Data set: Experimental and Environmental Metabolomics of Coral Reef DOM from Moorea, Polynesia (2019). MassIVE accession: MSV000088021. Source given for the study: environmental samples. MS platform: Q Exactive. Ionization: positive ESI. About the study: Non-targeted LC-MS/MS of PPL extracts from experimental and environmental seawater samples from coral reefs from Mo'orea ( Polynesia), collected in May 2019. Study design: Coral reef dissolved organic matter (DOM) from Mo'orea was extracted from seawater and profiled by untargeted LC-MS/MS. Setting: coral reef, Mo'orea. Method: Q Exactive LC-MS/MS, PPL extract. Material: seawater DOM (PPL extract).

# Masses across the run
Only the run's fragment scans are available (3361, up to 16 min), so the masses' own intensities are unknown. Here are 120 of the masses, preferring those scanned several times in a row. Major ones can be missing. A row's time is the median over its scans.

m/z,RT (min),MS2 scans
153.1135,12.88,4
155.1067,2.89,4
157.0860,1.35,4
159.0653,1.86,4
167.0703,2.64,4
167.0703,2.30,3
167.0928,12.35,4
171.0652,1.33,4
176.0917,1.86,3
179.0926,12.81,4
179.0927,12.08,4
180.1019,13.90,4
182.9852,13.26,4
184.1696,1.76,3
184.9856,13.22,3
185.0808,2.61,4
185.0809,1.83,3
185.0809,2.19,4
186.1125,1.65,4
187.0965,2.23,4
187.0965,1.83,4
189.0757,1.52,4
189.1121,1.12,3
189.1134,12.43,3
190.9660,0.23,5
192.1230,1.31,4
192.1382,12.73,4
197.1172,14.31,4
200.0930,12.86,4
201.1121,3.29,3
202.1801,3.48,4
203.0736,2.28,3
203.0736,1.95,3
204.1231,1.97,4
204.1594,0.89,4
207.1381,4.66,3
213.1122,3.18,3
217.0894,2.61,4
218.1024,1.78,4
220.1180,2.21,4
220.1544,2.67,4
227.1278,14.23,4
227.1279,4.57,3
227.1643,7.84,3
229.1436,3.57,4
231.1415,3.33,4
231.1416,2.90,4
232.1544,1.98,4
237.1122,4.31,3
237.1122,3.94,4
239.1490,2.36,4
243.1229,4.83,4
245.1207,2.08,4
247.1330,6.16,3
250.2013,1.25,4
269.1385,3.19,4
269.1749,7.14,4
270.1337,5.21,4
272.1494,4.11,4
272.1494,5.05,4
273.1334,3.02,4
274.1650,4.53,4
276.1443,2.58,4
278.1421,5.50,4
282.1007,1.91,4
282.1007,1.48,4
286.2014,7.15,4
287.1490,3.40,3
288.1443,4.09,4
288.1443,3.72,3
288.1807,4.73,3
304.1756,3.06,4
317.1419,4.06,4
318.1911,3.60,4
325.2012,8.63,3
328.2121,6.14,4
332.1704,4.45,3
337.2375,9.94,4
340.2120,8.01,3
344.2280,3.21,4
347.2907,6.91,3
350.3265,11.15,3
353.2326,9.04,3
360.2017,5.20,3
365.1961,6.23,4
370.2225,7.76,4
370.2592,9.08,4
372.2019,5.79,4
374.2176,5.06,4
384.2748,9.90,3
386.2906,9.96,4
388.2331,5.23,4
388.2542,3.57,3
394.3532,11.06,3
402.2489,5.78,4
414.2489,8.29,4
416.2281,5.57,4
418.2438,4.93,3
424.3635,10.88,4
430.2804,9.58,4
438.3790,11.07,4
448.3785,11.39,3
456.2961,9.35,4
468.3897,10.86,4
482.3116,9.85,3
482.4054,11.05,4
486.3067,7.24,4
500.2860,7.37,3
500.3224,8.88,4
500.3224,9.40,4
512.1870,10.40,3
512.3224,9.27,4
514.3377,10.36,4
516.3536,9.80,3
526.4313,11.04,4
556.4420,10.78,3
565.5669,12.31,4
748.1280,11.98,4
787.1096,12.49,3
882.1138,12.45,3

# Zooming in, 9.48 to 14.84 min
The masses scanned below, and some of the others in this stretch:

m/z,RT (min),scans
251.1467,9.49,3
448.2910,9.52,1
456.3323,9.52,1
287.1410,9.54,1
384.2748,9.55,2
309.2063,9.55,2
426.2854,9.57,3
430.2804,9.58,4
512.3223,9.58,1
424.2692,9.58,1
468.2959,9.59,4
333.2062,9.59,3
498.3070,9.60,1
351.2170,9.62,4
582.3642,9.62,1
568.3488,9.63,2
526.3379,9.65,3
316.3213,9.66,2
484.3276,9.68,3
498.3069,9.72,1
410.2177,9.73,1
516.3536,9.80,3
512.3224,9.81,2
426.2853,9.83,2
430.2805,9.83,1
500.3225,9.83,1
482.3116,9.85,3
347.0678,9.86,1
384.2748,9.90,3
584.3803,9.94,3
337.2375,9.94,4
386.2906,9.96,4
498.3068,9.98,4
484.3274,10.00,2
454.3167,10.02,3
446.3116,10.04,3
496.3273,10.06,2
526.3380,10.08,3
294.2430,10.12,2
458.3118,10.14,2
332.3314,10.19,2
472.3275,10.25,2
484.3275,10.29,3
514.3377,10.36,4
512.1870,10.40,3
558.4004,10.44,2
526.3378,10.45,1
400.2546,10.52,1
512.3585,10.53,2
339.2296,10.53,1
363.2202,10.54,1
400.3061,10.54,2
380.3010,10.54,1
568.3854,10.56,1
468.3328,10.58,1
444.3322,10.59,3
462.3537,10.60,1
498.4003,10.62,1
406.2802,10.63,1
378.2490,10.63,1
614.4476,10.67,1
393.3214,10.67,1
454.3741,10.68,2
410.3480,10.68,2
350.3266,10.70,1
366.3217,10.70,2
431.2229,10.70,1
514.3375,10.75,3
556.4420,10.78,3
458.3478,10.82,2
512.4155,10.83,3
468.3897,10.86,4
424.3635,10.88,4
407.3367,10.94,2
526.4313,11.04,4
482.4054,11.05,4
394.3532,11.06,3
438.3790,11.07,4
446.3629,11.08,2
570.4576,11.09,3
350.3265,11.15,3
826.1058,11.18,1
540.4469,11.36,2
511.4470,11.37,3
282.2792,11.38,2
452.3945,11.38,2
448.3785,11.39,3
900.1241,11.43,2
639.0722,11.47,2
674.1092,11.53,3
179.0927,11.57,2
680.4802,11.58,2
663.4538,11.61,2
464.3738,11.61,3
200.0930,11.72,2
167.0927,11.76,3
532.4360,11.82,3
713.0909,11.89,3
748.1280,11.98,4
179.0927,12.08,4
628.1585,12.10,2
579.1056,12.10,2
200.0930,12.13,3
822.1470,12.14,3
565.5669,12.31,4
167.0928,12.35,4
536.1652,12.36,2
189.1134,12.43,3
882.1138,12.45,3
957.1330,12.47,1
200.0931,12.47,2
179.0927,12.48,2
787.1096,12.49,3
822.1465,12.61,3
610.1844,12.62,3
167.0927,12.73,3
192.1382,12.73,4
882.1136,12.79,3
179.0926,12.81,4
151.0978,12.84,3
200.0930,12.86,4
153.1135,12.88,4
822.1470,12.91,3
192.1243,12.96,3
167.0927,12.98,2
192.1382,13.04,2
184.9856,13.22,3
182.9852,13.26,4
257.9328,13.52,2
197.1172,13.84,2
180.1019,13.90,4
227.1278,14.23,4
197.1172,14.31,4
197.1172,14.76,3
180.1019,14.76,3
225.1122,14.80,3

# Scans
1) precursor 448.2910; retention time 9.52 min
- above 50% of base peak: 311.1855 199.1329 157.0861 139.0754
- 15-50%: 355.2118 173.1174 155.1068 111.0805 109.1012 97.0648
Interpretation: Ion C22H42NO8+, likely [M+NH4]+ of C22H38O8; structure open. Confidence 0.88.
Peak assignments:
  m/z 355.2118 C19H31O6+
  m/z 199.1329 C11H19O3+
  m/z 173.1174 C9H17O3+
  m/z 157.0861 C8H13O3+
  m/z 155.1068 C9H15O2+
  m/z 111.0805 C7H11O+
  m/z 109.1012 C8H13+
  m/z 97.0648 C6H9O+

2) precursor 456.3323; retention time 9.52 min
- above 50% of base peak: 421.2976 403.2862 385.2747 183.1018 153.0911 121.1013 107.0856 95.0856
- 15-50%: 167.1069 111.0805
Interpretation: Ion C25H46NO6+, likely [M+NH4]+ of C25H42O6; structure open. Confidence 0.95.
Possible structures for C25H42O6 [M+NH4]+ (probability):
  Herboxidiene, COC(C(C)O)C(C)C1OC1(C)CC(C)C=CC=C(C)C1OC(CC(=O)O)CCC1C (0.10)
  none of these (0.90)
Peak assignments:
  m/z 385.2747 C25H37O3+
  m/z 183.1018 C10H15O3+
  m/z 111.0805 C7H11O+
  m/z 107.0856 C8H11+
  m/z 95.0856 C7H11+

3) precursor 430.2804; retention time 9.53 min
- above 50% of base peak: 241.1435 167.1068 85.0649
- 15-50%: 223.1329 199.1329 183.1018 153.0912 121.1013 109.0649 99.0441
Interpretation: Ion C22H40NO7+, likely [M+NH4]+ of C22H36O7; structure open. Confidence 0.89.
Peak assignments:
  m/z 241.1435 C13H21O4+
  m/z 223.1329 C13H19O3+
  m/z 199.1329 C11H19O3+
  m/z 183.1018 C10H15O3+
  m/z 109.0649 C7H9O+
  m/z 99.0441 C5H7O2+
  m/z 85.0649 C5H9O+

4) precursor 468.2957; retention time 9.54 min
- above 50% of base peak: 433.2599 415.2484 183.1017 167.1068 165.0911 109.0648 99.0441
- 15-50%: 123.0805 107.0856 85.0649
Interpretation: Ion C25H42NO7+, likely [M+NH4]+ of C25H38O7; structure open. Confidence 0.88.
Peak assignments:
  m/z 433.2599 C25H37O6+ (H2O + NH3 lost)
  m/z 415.2484 C25H35O5+ (2 H2O + NH3 lost)
  m/z 183.1017 C10H15O3+
  m/z 109.0648 C7H9O+
  m/z 107.0856 C8H11+
  m/z 99.0441 C5H7O2+
  m/z 85.0649 C5H9O+

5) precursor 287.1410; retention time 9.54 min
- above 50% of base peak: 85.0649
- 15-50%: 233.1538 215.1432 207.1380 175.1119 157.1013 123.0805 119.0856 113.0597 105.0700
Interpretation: Tentative formulas, best first: C14H24O4P+ 0.48; C15H24ClO3+ 0.11. Low-mass fragments fit 157.1013 C12H13+, 119.0856 C9H11+, 113.0597 C6H9O2+, 105.0700 C8H9+, 85.0649 C5H9O+.

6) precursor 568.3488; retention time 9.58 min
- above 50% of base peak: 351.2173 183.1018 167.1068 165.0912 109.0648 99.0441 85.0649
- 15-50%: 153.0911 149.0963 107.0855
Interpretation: Ion C30H50NO9+, likely [M+NH4]+ of C30H46O9; structure open. Confidence 0.80.
Peak assignments:
  m/z 351.2173 C20H31O5+
  m/z 183.1018 C10H15O3+
  m/z 109.0648 C7H9O+
  m/z 107.0855 C8H11+
  m/z 99.0441 C5H7O2+
  m/z 85.0649 C5H9O+

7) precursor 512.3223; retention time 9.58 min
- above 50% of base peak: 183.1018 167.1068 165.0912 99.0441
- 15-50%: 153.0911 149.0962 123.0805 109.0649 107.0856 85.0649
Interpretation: Ion C27H46NO8+, likely [M+NH4]+ of C27H42O8; structure open. Confidence 0.92.
Peak assignments:
  m/z 183.1018 C10H15O3+
  m/z 109.0649 C7H9O+
  m/z 107.0856 C8H11+
  m/z 99.0441 C5H7O2+
  m/z 85.0649 C5H9O+

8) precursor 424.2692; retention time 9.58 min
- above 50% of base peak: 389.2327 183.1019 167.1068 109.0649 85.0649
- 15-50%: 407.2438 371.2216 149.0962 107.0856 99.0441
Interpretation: Ion C23H38NO6+, likely [M+NH4]+ of C23H34O6; structure open. Confidence 0.98.
Peak assignments:
  m/z 407.2438 C23H35O6+ (NH3 lost)
  m/z 389.2327 C23H33O5+ (H2O + NH3 lost)
  m/z 371.2216 C23H31O4+ (2 H2O + NH3 lost)
  m/z 183.1019 C10H15O3+
  m/z 109.0649 C7H9O+
  m/z 107.0856 C8H11+
  m/z 99.0441 C5H7O2+
  m/z 85.0649 C5H9O+

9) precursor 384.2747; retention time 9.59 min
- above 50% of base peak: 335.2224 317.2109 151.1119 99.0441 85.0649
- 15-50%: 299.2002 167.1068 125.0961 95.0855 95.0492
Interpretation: The ion is C21H38NO5+. Confidence 1.00.
Peak assignments:
  m/z 335.2224 C20H31O4+
  m/z 317.2109 C20H29O3+
  m/z 299.2002 C20H27O2+
  m/z 151.1119 C10H15O+
  m/z 99.0441 C5H7O2+
  m/z 95.0855 C7H11+
  m/z 95.0492 C6H7O+
  m/z 85.0649 C5H9O+

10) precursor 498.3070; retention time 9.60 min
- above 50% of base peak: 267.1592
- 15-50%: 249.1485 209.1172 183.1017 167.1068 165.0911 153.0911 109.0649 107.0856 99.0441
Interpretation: Ion C26H44NO8+, likely [M+NH4]+ of C26H40O8; structure open. Confidence 0.88.
Peak assignments:
  m/z 267.1592 C15H23O4+
  m/z 249.1485 C15H21O3+
  m/z 209.1172 C12H17O3+
  m/z 183.1017 C10H15O3+
  m/z 109.0649 C7H9O+
  m/z 107.0856 C8H11+
  m/z 99.0441 C5H7O2+

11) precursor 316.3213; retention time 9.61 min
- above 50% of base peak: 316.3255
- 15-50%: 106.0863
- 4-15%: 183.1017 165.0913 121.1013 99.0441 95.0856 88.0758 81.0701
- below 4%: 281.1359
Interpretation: Tentative formulas, best first: C19H42NO2+ 0.34. Low-mass fragments fit 106.0863 C4H12NO2+, 99.0441 C5H7O2+, 95.0856 C7H11+, 88.0758 C4H10NO+, 81.0701 C6H9+.

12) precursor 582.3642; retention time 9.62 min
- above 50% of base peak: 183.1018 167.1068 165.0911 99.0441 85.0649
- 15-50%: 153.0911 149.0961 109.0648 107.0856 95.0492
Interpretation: Tentative formulas, best first: C31H52NO9+ 0.86. If C31H52NO9+: fragments: 183.1018 C10H15O3+, 109.0648 C7H9O+, 107.0856 C8H11+, 99.0441 C5H7O2+, 95.0492 C6H7O+, 85.0649 C5H9O+.

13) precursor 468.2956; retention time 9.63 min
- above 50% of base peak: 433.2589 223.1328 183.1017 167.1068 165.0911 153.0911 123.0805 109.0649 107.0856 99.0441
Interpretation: Ion C25H42NO7+, likely [M+NH4]+ of C25H38O7; structure open. Confidence 0.87.
Peak assignments:
  m/z 433.2589 C25H37O6+ (H2O + NH3 lost)
  m/z 223.1328 C13H19O3+
  m/z 183.1017 C10H15O3+
  m/z 109.0649 C7H9O+
  m/z 107.0856 C8H11+
  m/z 99.0441 C5H7O2+

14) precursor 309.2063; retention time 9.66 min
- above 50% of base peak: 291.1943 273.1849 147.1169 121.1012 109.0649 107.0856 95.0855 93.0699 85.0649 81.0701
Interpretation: The ion is C18H29O4+. Confidence 0.97.
Peak assignments:
  m/z 273.1849 C18H25O2+ (2 H2O lost)
  m/z 147.1169 C11H15+
  m/z 109.0649 C7H9O+
  m/z 107.0856 C8H11+
  m/z 95.0855 C7H11+
  m/z 93.0699 C7H9+
  m/z 85.0649 C5H9O+
  m/z 81.0701 C6H9+

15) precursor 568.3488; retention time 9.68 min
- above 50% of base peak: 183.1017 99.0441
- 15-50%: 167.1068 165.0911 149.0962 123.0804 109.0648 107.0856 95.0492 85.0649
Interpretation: Ion C30H50NO9+, likely [M+NH4]+ of C30H46O9; structure open. Confidence 0.80.
Peak assignments:
  m/z 183.1017 C10H15O3+
  m/z 109.0648 C7H9O+
  m/z 107.0856 C8H11+
  m/z 99.0441 C5H7O2+
  m/z 95.0492 C6H7O+
  m/z 85.0649 C5H9O+

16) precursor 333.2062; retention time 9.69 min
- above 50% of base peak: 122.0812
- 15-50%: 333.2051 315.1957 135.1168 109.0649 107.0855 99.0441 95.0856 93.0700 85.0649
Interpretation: Ion C20H29O4+, likely [M+H]+ of C20H28O4; structure open. Confidence 0.85.
Peak assignments:
  m/z 333.2051 precursor
  m/z 315.1957 C20H27O3+ (H2O lost)
  m/z 135.1168 C10H15+
  m/z 109.0649 C7H9O+
  m/z 107.0855 C8H11+
  m/z 99.0441 C5H7O2+
  m/z 95.0856 C7H11+
  m/z 93.0700 C7H9+
  m/z 85.0649 C5H9O+

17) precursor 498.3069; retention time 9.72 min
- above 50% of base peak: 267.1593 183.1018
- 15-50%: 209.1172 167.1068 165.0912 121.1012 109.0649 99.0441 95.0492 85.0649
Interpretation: Ion C26H44NO8+, likely [M+NH4]+ of C26H40O8; structure open. Confidence 0.88.
Peak assignments:
  m/z 267.1593 C15H23O4+
  m/z 209.1172 C12H17O3+
  m/z 183.1018 C10H15O3+
  m/z 109.0649 C7H9O+
  m/z 99.0441 C5H7O2+
  m/z 95.0492 C6H7O+
  m/z 85.0649 C5H9O+

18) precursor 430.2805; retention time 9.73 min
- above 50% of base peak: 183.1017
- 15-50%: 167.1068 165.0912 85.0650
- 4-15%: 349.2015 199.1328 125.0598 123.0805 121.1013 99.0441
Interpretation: Ion C22H40NO7+, likely [M+NH4]+ of C22H36O7; structure open. Confidence 0.90.
Peak assignments:
  m/z 349.2015 C20H29O5+
  m/z 199.1328 C11H19O3+
  m/z 183.1017 C10H15O3+
  m/z 99.0441 C5H7O2+
  m/z 85.0650 C5H9O+

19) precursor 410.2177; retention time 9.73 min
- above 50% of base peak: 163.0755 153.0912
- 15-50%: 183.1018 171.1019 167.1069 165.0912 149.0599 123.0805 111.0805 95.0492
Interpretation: Ion C21H32NO7+, likely [M+NH4]+ of C21H28O7; structure open. Confidence 0.72.
Peak assignments:
  m/z 183.1018 C10H15O3+
  m/z 171.1019 C9H15O3+
  m/z 163.0755 C10H11O2+
  m/z 149.0599 C9H9O2+
  m/z 111.0805 C7H11O+
  m/z 95.0492 C6H7O+

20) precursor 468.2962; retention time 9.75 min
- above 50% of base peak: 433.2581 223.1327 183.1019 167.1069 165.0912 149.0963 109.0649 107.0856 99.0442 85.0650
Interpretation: Ion C25H42NO7+, likely [M+NH4]+ of C25H38O7; structure open. Confidence 0.87.
Peak assignments:
  m/z 433.2581 C25H37O6+ (H2O + NH3 lost)
  m/z 223.1327 C13H19O3+
  m/z 183.1019 C10H15O3+
  m/z 109.0649 C7H9O+
  m/z 107.0856 C8H11+
  m/z 99.0442 C5H7O2+
  m/z 85.0650 C5H9O+

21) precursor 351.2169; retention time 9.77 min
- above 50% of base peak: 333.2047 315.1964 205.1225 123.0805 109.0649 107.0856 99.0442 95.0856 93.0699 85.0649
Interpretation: The ion is C20H31O5+. This scan alone may not settle the call. Confidence 0.98.
Peak assignments:
  m/z 315.1964 C20H27O3+ (2 H2O lost)
  m/z 205.1225 C13H17O2+
  m/z 109.0649 C7H9O+
  m/z 107.0856 C8H11+
  m/z 99.0442 C5H7O2+
  m/z 95.0856 C7H11+
  m/z 93.0699 C7H9+
  m/z 85.0649 C5H9O+

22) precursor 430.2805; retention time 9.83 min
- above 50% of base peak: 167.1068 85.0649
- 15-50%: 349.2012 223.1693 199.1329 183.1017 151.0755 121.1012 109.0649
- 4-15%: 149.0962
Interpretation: Ion C22H40NO7+, likely [M+NH4]+ of C22H36O7; structure open. Confidence 0.89.
Peak assignments:
  m/z 349.2012 C20H29O5+
  m/z 223.1693 C14H23O2+
  m/z 199.1329 C11H19O3+
  m/z 183.1017 C10H15O3+
  m/z 151.0755 C9H11O2+
  m/z 109.0649 C7H9O+
  m/z 85.0649 C5H9O+

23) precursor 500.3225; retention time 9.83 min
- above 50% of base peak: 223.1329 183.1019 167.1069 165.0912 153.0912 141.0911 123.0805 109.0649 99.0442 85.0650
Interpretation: Ion C26H46NO8+, likely [M+NH4]+ of C26H42O8; structure open. Confidence 0.89.
Peak assignments:
  m/z 223.1329 C13H19O3+
  m/z 183.1019 C10H15O3+
  m/z 141.0911 C8H13O2+
  m/z 109.0649 C7H9O+
  m/z 99.0442 C5H7O2+
  m/z 85.0650 C5H9O+

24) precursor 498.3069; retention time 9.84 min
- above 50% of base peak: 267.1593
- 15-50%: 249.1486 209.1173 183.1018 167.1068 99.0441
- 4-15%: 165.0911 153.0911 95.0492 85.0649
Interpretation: Ion C26H44NO8+, likely [M+NH4]+ of C26H40O8; structure open. Confidence 0.88.
Peak assignments:
  m/z 267.1593 C15H23O4+
  m/z 249.1486 C15H21O3+
  m/z 209.1173 C12H17O3+
  m/z 183.1018 C10H15O3+
  m/z 99.0441 C5H7O2+
  m/z 95.0492 C6H7O+
  m/z 85.0649 C5H9O+

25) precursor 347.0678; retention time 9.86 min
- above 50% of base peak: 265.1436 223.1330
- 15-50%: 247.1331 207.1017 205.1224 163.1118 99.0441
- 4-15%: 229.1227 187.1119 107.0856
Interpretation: Low-mass fragments fit 107.0856 C8H11+, 99.0441 C5H7O2+.

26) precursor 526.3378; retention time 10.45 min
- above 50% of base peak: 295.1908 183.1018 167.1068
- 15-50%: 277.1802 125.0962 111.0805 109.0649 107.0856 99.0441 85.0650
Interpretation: Ion C28H48NO8+, likely [M+NH4]+ of C28H44O8; structure open. Confidence 0.88.
Peak assignments:
  m/z 295.1908 C17H27O4+
  m/z 277.1802 C17H25O3+
  m/z 183.1018 C10H15O3+
  m/z 111.0805 C7H11O+
  m/z 109.0649 C7H9O+
  m/z 107.0856 C8H11+
  m/z 99.0441 C5H7O2+
  m/z 85.0650 C5H9O+

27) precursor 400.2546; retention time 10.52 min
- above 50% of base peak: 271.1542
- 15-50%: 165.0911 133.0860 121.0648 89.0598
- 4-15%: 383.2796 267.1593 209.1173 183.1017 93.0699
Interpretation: Tentative formulas, best first: C17H38NO9+ 0.36. Low-mass fragments fit 93.0699 C7H9+, 89.0598 C4H9O2+.

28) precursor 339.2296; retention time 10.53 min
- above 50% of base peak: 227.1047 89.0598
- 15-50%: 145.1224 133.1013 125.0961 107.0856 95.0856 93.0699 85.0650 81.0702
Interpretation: Tentative composition C16H36O5P+. This scan alone may not settle the call. Confidence 0.86.
Peak assignments:
  m/z 227.1047 C8H20O5P+
  m/z 145.1224 C8H17O2+
  m/z 107.0856 C8H11+
  m/z 95.0856 C7H11+
  m/z 93.0699 C7H9+
  m/z 89.0598 C4H9O2+
  m/z 85.0650 C5H9O+
  m/z 81.0702 C6H9+

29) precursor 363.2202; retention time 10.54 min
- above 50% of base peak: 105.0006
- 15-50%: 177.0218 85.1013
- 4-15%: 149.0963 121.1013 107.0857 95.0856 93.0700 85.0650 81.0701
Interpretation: Ion C18H35O5S+, likely [M+H]+ of C18H34O5S; structure open. This scan alone may not settle the call. Confidence 0.79.
Peak assignments:
  m/z 177.0218 C6H9O4S+
  m/z 107.0857 C8H11+
  m/z 105.0006 C3H5O2S+
  m/z 95.0856 C7H11+
  m/z 93.0700 C7H9+
  m/z 85.1013 C6H13+
  m/z 85.0650 C5H9O+
  m/z 81.0701 C6H9+

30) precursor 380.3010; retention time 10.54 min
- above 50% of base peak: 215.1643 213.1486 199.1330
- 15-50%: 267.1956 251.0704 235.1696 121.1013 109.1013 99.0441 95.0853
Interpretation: Ion C19H42NO6+, likely [M+NH4]+ of C19H38O6; structure open. Confidence 0.73.
Peak assignments:
  m/z 267.1956 C16H27O3+
  m/z 199.1330 C11H19O3+
  m/z 109.1013 C8H13+
  m/z 99.0441 C5H7O2+
  m/z 95.0853 C7H11+

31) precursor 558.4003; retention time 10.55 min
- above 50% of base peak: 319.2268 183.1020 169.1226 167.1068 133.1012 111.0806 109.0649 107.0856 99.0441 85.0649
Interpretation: Tentative composition C30H56NO8+. Confidence 0.75.
Peak assignments:
  m/z 183.1020 C10H15O3+
  m/z 169.1226 C10H17O2+
  m/z 111.0806 C7H11O+
  m/z 109.0649 C7H9O+
  m/z 107.0856 C8H11+
  m/z 99.0441 C5H7O2+
  m/z 85.0649 C5H9O+

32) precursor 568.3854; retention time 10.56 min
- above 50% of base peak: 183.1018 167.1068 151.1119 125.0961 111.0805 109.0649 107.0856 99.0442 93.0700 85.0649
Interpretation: Ion C31H54NO8+, likely [M+NH4]+ of C31H50O8; structure open. Confidence 0.80.
Peak assignments:
  m/z 183.1018 C10H15O3+
  m/z 151.1119 C10H15O+
  m/z 111.0805 C7H11O+
  m/z 109.0649 C7H9O+
  m/z 107.0856 C8H11+
  m/z 99.0442 C5H7O2+
  m/z 93.0700 C7H9+
  m/z 85.0649 C5H9O+

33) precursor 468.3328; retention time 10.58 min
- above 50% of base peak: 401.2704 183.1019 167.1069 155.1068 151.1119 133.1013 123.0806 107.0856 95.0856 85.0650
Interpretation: Tentative composition C26H46NO6+. Confidence 0.67.
Peak assignments:
  m/z 183.1019 C10H15O3+
  m/z 155.1068 C9H15O2+
  m/z 151.1119 C10H15O+
  m/z 107.0856 C8H11+
  m/z 95.0856 C7H11+
  m/z 85.0650 C5H9O+

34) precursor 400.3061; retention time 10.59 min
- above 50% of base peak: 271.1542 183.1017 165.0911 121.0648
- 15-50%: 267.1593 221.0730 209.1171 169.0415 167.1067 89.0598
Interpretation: Ion C22H42NO5+, likely [M+NH4]+ of C22H38O5; structure open. Confidence 0.75.
Peak assignments:
  m/z 271.1542 C14H23O5+
  m/z 209.1171 C12H17O3+
  m/z 183.1017 C10H15O3+

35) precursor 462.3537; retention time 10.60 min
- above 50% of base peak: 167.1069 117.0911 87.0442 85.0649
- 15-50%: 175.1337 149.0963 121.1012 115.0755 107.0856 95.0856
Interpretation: Low-mass fragments fit 117.0911 C6H13O2+, 115.0755 C6H11O2+, 107.0856 C8H11+, 95.0856 C7H11+, 87.0442 C4H7O2+, 85.0649 C5H9O+.

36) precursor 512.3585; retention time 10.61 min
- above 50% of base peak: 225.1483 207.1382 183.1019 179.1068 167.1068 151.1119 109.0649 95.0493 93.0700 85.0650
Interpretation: Ion C28H50NO7+, likely [M+NH4]+ of C28H46O7; structure open. Confidence 0.88.
Peak assignments:
  m/z 225.1483 C13H21O3+
  m/z 207.1382 C13H19O2+
  m/z 183.1019 C10H15O3+
  m/z 179.1068 C11H15O2+
  m/z 151.1119 C10H15O+
  m/z 109.0649 C7H9O+
  m/z 95.0493 C6H7O+
  m/z 93.0700 C7H9+
  m/z 85.0650 C5H9O+

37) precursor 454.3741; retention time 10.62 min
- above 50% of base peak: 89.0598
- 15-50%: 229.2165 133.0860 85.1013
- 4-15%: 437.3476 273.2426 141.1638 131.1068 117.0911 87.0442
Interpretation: Tentatively CCCCCCCCCCCOCCOCCOCCOCCOCCOCCO or a related isomer (C23H48O7, [M+NH4]+). Confidence 0.51. Class: Organooxygen compounds.
Peak assignments:
  m/z 437.3476 C23H49O7+ (NH3 lost)
  m/z 229.2165 C14H29O2+
  m/z 141.1638 C10H21+
  m/z 131.1068 C7H15O2+
  m/z 117.0911 C6H13O2+
  m/z 89.0598 C4H9O2+
  m/z 87.0442 C4H7O2+
  m/z 85.1013 C6H13+

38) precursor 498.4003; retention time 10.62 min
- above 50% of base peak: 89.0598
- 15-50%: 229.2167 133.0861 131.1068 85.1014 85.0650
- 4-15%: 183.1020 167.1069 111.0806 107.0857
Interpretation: Tentatively CCCCCCCCCCCOCCOCCOCCOCCOCCOCCOCCO or a related isomer (C25H52O8, [M+NH4]+). Confidence 0.51. Class: Organooxygen compounds.
Peak assignments:
  m/z 229.2167 C14H29O2+
  m/z 183.1020 C10H15O3+
  m/z 131.1068 C7H15O2+
  m/z 111.0806 C7H11O+
  m/z 107.0857 C8H11+
  m/z 89.0598 C4H9O2+
  m/z 85.1014 C6H13+
  m/z 85.0650 C5H9O+

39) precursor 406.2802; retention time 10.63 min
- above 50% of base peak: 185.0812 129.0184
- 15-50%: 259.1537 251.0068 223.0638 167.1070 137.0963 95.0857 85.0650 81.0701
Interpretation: Tentative composition C20H40NO7+. Confidence 0.57.
Peak assignments:
  m/z 259.1537 C13H23O5+
  m/z 185.0812 C9H13O4+
  m/z 129.0184 C5H5O4+
  m/z 95.0857 C7H11+
  m/z 85.0650 C5H9O+
  m/z 81.0701 C6H9+

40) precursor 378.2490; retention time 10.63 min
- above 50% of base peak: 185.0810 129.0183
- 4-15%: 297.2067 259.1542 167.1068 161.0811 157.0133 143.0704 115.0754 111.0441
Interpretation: [M+NH4]+ of C18H32O7; best candidate, uncertain: Tributyl citrate, CCCCOC(=O)CC(O)(CC(=O)OCCCC)C(=O)OCCCC. Confidence 0.60. Class: Carboxylic acids and derivatives.
Possible structures for C18H32O7 [M+NH4]+ (probability):
  Tributyl citrate, CCCCOC(=O)CC(O)(CC(=O)OCCCC)C(=O)OCCCC (0.60)
  tris(2-methylpropyl) 2-hydroxypropane-1,2,3-tricarboxylate, CC(C)COC(=O)CC(O)(CC(=O)OCC(C)C)C(=O)OCC(C)C (0.10)
  CCCCOC(=O)CC(O)(CC(=O)OCC(C)C)C(=O)OCC(C)C (0.04)
  none of these (0.26)
Peak assignments:
  m/z 297.2067 C17H29O4+
  m/z 259.1542 C13H23O5+
  m/z 185.0810 C9H13O4+
  m/z 161.0811 C7H13O4+
  m/z 157.0133 C6H5O5+
  m/z 143.0704 C7H11O3+
  m/z 129.0183 C5H5O4+
  m/z 115.0754 C6H11O2+
  m/z 111.0441 C6H7O2+

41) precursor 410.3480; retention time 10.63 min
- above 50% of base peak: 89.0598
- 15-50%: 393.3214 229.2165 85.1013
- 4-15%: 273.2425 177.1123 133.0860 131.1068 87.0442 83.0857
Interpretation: Tentatively 2-[2-[2-[2-(2-undecoxyethoxy)ethoxy]ethoxy]ethoxy]ethanol, CCCCCCCCCCCOCCOCCOCCOCCOCCO or a related isomer (C21H44O6, [M+NH4]+). Confidence 0.51. Class: Organooxygen compounds.
Peak assignments:
  m/z 393.3214 C21H45O6+ (NH3 lost)
  m/z 131.1068 C7H15O2+
  m/z 87.0442 C4H7O2+
  m/z 85.1013 C6H13+
  m/z 83.0857 C6H11+

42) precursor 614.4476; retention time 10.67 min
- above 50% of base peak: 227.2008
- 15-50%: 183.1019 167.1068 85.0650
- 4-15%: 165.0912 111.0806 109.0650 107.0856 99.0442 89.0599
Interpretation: Tentatively CCCCCCCCCCCC(=O)OCCOCCOCCOCCOCCOCCOCCOCCOCCO or a related isomer (C30H60O11, [M+NH4]+). Confidence 0.51.
Possible structures for C30H60O11 [M+NH4]+ (probability):
  CCCCCCCCCCCC(=O)OCCOCCOCCOCCOCCOCCOCCOCCOCCO (0.25)
  none of these (0.75)
Peak assignments:
  m/z 227.2008 C14H27O2+
  m/z 183.1019 C10H15O3+
  m/z 111.0806 C7H11O+
  m/z 109.0650 C7H9O+
  m/z 107.0856 C8H11+
  m/z 99.0442 C5H7O2+
  m/z 89.0599 C4H9O2+
  m/z 85.0650 C5H9O+

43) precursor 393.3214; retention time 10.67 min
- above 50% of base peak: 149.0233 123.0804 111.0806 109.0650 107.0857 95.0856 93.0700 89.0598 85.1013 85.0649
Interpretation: Elutes with scan 41, and the two masses fit one molecule, C21H44O6, as [M+NH4]+ there and [M+H]+ here. The ion is then C21H45O6+.
Peak assignments:
  m/z 111.0806 C7H11O+
  m/z 109.0650 C7H9O+
  m/z 107.0857 C8H11+
  m/z 95.0856 C7H11+
  m/z 93.0700 C7H9+
  m/z 85.1013 C6H13+
  m/z 85.0649 C5H9O+

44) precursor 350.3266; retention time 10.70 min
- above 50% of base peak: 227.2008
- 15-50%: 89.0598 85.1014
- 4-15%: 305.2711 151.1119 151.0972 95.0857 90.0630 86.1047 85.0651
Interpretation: The ion is C19H44NO4+. This scan alone may not settle the call.

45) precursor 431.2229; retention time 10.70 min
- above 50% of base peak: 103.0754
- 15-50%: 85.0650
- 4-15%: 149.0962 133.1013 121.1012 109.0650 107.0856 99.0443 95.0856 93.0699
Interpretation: Tentative formulas, best first: C28H31O4+ 0.34. Low-mass fragments fit 109.0650 C7H9O+, 107.0856 C8H11+, 103.0754 C5H11O2+, 99.0443 C5H7O2+, 95.0856 C7H11+, 93.0699 C7H9+, 85.0650 C5H9O+.

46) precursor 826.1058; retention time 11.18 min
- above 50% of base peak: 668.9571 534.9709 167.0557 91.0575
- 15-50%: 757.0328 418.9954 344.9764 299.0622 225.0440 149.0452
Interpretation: Unassigned.

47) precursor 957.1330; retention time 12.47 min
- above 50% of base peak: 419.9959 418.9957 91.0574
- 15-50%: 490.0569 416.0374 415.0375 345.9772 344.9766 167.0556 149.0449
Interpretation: Low-mass fragments fit 149.0449 C5H9O5+.

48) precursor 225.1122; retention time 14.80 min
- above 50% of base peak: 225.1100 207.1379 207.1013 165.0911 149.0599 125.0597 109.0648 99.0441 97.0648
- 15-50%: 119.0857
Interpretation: Mass differences fit H2O to 207.1013. Low-mass fragments fit 119.0857 C9H11+, 109.0648 C7H9O+, 99.0441 C5H7O2+, 97.0648 C6H9O+.

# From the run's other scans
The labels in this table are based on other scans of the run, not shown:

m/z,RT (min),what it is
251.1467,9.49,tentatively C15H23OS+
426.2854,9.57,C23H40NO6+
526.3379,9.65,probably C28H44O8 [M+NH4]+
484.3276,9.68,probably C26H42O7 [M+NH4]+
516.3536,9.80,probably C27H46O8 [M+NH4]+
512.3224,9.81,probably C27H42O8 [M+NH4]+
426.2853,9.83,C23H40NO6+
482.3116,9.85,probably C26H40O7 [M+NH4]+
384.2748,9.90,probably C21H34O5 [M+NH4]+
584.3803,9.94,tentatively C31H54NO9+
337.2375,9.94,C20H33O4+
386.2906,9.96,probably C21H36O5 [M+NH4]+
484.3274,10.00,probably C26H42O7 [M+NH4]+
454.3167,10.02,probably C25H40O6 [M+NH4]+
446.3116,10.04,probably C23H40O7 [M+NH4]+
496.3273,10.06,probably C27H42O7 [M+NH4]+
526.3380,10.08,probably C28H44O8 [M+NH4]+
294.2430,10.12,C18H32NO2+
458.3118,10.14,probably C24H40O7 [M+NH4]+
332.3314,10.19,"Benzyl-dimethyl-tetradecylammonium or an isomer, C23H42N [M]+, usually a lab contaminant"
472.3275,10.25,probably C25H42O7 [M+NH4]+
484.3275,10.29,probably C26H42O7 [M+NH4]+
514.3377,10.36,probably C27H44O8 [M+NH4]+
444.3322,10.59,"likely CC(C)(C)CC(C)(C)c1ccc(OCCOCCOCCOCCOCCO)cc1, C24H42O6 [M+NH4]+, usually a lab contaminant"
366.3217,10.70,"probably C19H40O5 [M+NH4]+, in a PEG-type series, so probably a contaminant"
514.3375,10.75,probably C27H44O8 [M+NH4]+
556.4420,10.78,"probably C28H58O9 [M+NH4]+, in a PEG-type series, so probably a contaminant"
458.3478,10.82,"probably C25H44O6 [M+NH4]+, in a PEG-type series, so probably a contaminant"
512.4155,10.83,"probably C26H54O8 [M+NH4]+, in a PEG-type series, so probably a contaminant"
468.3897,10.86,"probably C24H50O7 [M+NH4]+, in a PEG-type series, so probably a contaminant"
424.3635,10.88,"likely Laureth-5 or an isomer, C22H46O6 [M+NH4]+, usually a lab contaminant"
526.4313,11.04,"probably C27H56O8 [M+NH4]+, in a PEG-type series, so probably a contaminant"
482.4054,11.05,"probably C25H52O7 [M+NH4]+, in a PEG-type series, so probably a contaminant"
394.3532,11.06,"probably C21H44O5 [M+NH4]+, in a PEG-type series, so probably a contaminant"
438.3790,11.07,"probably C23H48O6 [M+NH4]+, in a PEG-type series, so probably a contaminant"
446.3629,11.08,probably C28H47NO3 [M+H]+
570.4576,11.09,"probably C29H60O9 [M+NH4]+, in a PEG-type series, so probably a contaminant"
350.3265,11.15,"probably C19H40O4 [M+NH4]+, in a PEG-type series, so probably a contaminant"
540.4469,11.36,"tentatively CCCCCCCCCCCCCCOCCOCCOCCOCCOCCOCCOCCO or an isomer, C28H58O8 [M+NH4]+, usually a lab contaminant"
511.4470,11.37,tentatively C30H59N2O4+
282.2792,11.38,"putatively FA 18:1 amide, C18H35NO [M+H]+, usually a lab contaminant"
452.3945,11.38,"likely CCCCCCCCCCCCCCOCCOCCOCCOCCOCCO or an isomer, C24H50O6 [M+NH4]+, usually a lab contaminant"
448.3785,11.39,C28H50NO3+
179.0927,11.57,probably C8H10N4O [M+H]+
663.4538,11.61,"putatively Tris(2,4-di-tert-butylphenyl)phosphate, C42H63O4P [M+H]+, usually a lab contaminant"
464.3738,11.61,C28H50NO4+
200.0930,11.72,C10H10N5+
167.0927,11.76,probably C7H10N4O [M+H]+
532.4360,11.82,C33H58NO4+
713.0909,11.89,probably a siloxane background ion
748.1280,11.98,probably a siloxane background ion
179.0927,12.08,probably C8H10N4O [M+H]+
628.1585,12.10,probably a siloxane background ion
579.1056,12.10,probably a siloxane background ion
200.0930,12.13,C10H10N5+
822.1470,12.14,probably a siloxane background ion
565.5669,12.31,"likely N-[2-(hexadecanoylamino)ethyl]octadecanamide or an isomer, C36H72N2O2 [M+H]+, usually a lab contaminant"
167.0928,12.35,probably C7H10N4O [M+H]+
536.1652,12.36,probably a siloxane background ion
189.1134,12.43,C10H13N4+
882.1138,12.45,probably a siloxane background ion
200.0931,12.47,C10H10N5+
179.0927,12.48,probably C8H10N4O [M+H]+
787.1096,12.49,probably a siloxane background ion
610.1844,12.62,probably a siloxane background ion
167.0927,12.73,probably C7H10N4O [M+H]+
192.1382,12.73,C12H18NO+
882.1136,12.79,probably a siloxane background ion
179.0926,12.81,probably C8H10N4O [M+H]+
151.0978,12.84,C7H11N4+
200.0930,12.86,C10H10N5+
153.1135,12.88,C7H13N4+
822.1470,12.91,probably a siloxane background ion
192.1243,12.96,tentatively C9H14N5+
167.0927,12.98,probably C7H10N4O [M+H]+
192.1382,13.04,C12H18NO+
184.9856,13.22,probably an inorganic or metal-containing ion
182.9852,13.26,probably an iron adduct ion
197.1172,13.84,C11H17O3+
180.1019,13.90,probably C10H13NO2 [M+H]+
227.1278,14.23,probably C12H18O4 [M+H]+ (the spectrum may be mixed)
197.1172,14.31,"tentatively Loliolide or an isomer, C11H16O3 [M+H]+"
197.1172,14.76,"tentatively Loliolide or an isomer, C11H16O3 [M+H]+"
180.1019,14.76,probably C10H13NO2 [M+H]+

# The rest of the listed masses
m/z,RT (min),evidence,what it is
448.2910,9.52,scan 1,probably C22H38O8 [M+NH4]+
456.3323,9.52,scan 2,probably C25H42O6 [M+NH4]+
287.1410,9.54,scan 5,not assigned
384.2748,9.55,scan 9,C21H38NO5+
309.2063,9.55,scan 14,C18H29O4+
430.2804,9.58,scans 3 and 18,probably C22H36O7 [M+NH4]+
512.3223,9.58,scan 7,probably C27H42O8 [M+NH4]+
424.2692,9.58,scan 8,probably C23H34O6 [M+NH4]+
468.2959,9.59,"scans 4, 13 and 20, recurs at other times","probably C25H38O7 [M+NH4]+ (perhaps background, or a peak's tail)"
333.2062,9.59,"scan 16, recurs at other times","probably C20H28O4 [M+H]+ (perhaps background, or a peak's tail)"
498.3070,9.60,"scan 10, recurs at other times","probably C26H40O8 [M+NH4]+ (perhaps background, or a peak's tail)"
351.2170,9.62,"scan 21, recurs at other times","probably C20H31O5+ (perhaps background, or a peak's tail)"
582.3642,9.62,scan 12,not assigned
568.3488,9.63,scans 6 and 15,probably C30H46O9 [M+NH4]+
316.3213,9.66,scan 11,not assigned
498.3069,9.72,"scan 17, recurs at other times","probably C26H40O8 [M+NH4]+ (perhaps background, or a peak's tail)"
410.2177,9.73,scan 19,probably C21H28O7 [M+NH4]+
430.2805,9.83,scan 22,probably C22H36O7 [M+NH4]+
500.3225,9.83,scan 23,probably C26H42O8 [M+NH4]+
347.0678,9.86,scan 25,not assigned
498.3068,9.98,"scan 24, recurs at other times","probably C26H40O8 [M+NH4]+ (perhaps background, or a peak's tail)"
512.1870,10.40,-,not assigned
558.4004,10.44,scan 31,tentatively C30H56NO8+
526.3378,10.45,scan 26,probably C28H44O8 [M+NH4]+
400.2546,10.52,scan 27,not assigned
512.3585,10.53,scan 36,probably C28H46O7 [M+NH4]+
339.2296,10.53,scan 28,tentatively C16H36O5P+
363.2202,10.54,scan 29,probably C18H34O5S [M+H]+
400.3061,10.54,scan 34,"probably C22H38O5 [M+NH4]+, in a PEG-type series, so probably a contaminant"
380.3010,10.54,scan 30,probably C19H38O6 [M+NH4]+
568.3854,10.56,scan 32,probably C31H50O8 [M+NH4]+
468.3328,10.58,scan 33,tentatively C26H46NO6+
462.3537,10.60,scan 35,not assigned
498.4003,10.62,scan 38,"tentatively CCCCCCCCCCCOCCOCCOCCOCCOCCOCCOCCO or an isomer, C25H52O8 [M+NH4]+, usually a lab contaminant"
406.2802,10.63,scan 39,tentatively C20H40NO7+
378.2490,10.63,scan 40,"tentatively Tributyl citrate, C18H32O7 [M+NH4]+, usually a lab contaminant"
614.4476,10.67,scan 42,"tentatively CCCCCCCCCCCC(=O)OCCOCCOCCOCCOCCOCCOCCOCCOCCO or an isomer, C30H60O11 [M+NH4]+, usually a lab contaminant"
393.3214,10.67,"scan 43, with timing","probably [M+H]+ of the molecule that gives 410.3480 (C21H44O6), usually a lab contaminant"
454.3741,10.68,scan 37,"tentatively CCCCCCCCCCCOCCOCCOCCOCCOCCOCCO or an isomer, C23H48O7 [M+NH4]+, usually a lab contaminant"
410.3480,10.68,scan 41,"tentatively 2-[2-[2-[2-(2-undecoxyethoxy)ethoxy]ethoxy]ethoxy]ethanol or an isomer, C21H44O6 [M+NH4]+, usually a lab contaminant"
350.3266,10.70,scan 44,"probably C19H44NO4+, in a PEG-type series, so probably a contaminant"
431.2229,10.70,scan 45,not assigned
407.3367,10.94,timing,"probably [M+H]+ of the molecule that gives 424.3635 (likely Laureth-5 or an isomer), usually a lab contaminant"
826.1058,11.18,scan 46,not assigned
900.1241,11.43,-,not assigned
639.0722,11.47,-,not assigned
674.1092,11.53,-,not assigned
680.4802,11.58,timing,"probably [M+NH4]+ of the molecule that gives 663.4538 (putatively Tris(2,4-di-tert-butylphenyl)phosphate), usually a lab contaminant"
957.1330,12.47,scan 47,not assigned
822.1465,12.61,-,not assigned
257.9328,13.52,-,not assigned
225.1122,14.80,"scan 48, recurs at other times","not assigned (perhaps background, or a peak's tail)"

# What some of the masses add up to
- At 10.68 min, 2 masses probably come from one molecule, tentatively 2-[2-[2-[2-(2-undecoxyethoxy)ethoxy]ethoxy]ethoxy]ethanol or an isomer (C21H44O6), usually a lab contaminant: 410.3480 [M+NH4]+ and 393.3214 [M+H]+.
- At 10.88 min, 2 masses probably come from one molecule, likely Laureth-5 or an isomer (C22H46O6), usually a lab contaminant: 424.3635 [M+NH4]+ and 407.3367 [M+H]+.
- At 11.61 min, 2 masses probably come from one molecule, putatively Tris(2,4-di-tert-butylphenyl)phosphate (C42H63O4P), usually a lab contaminant: 663.4538 [M+H]+ and 680.4802 [M+NH4]+.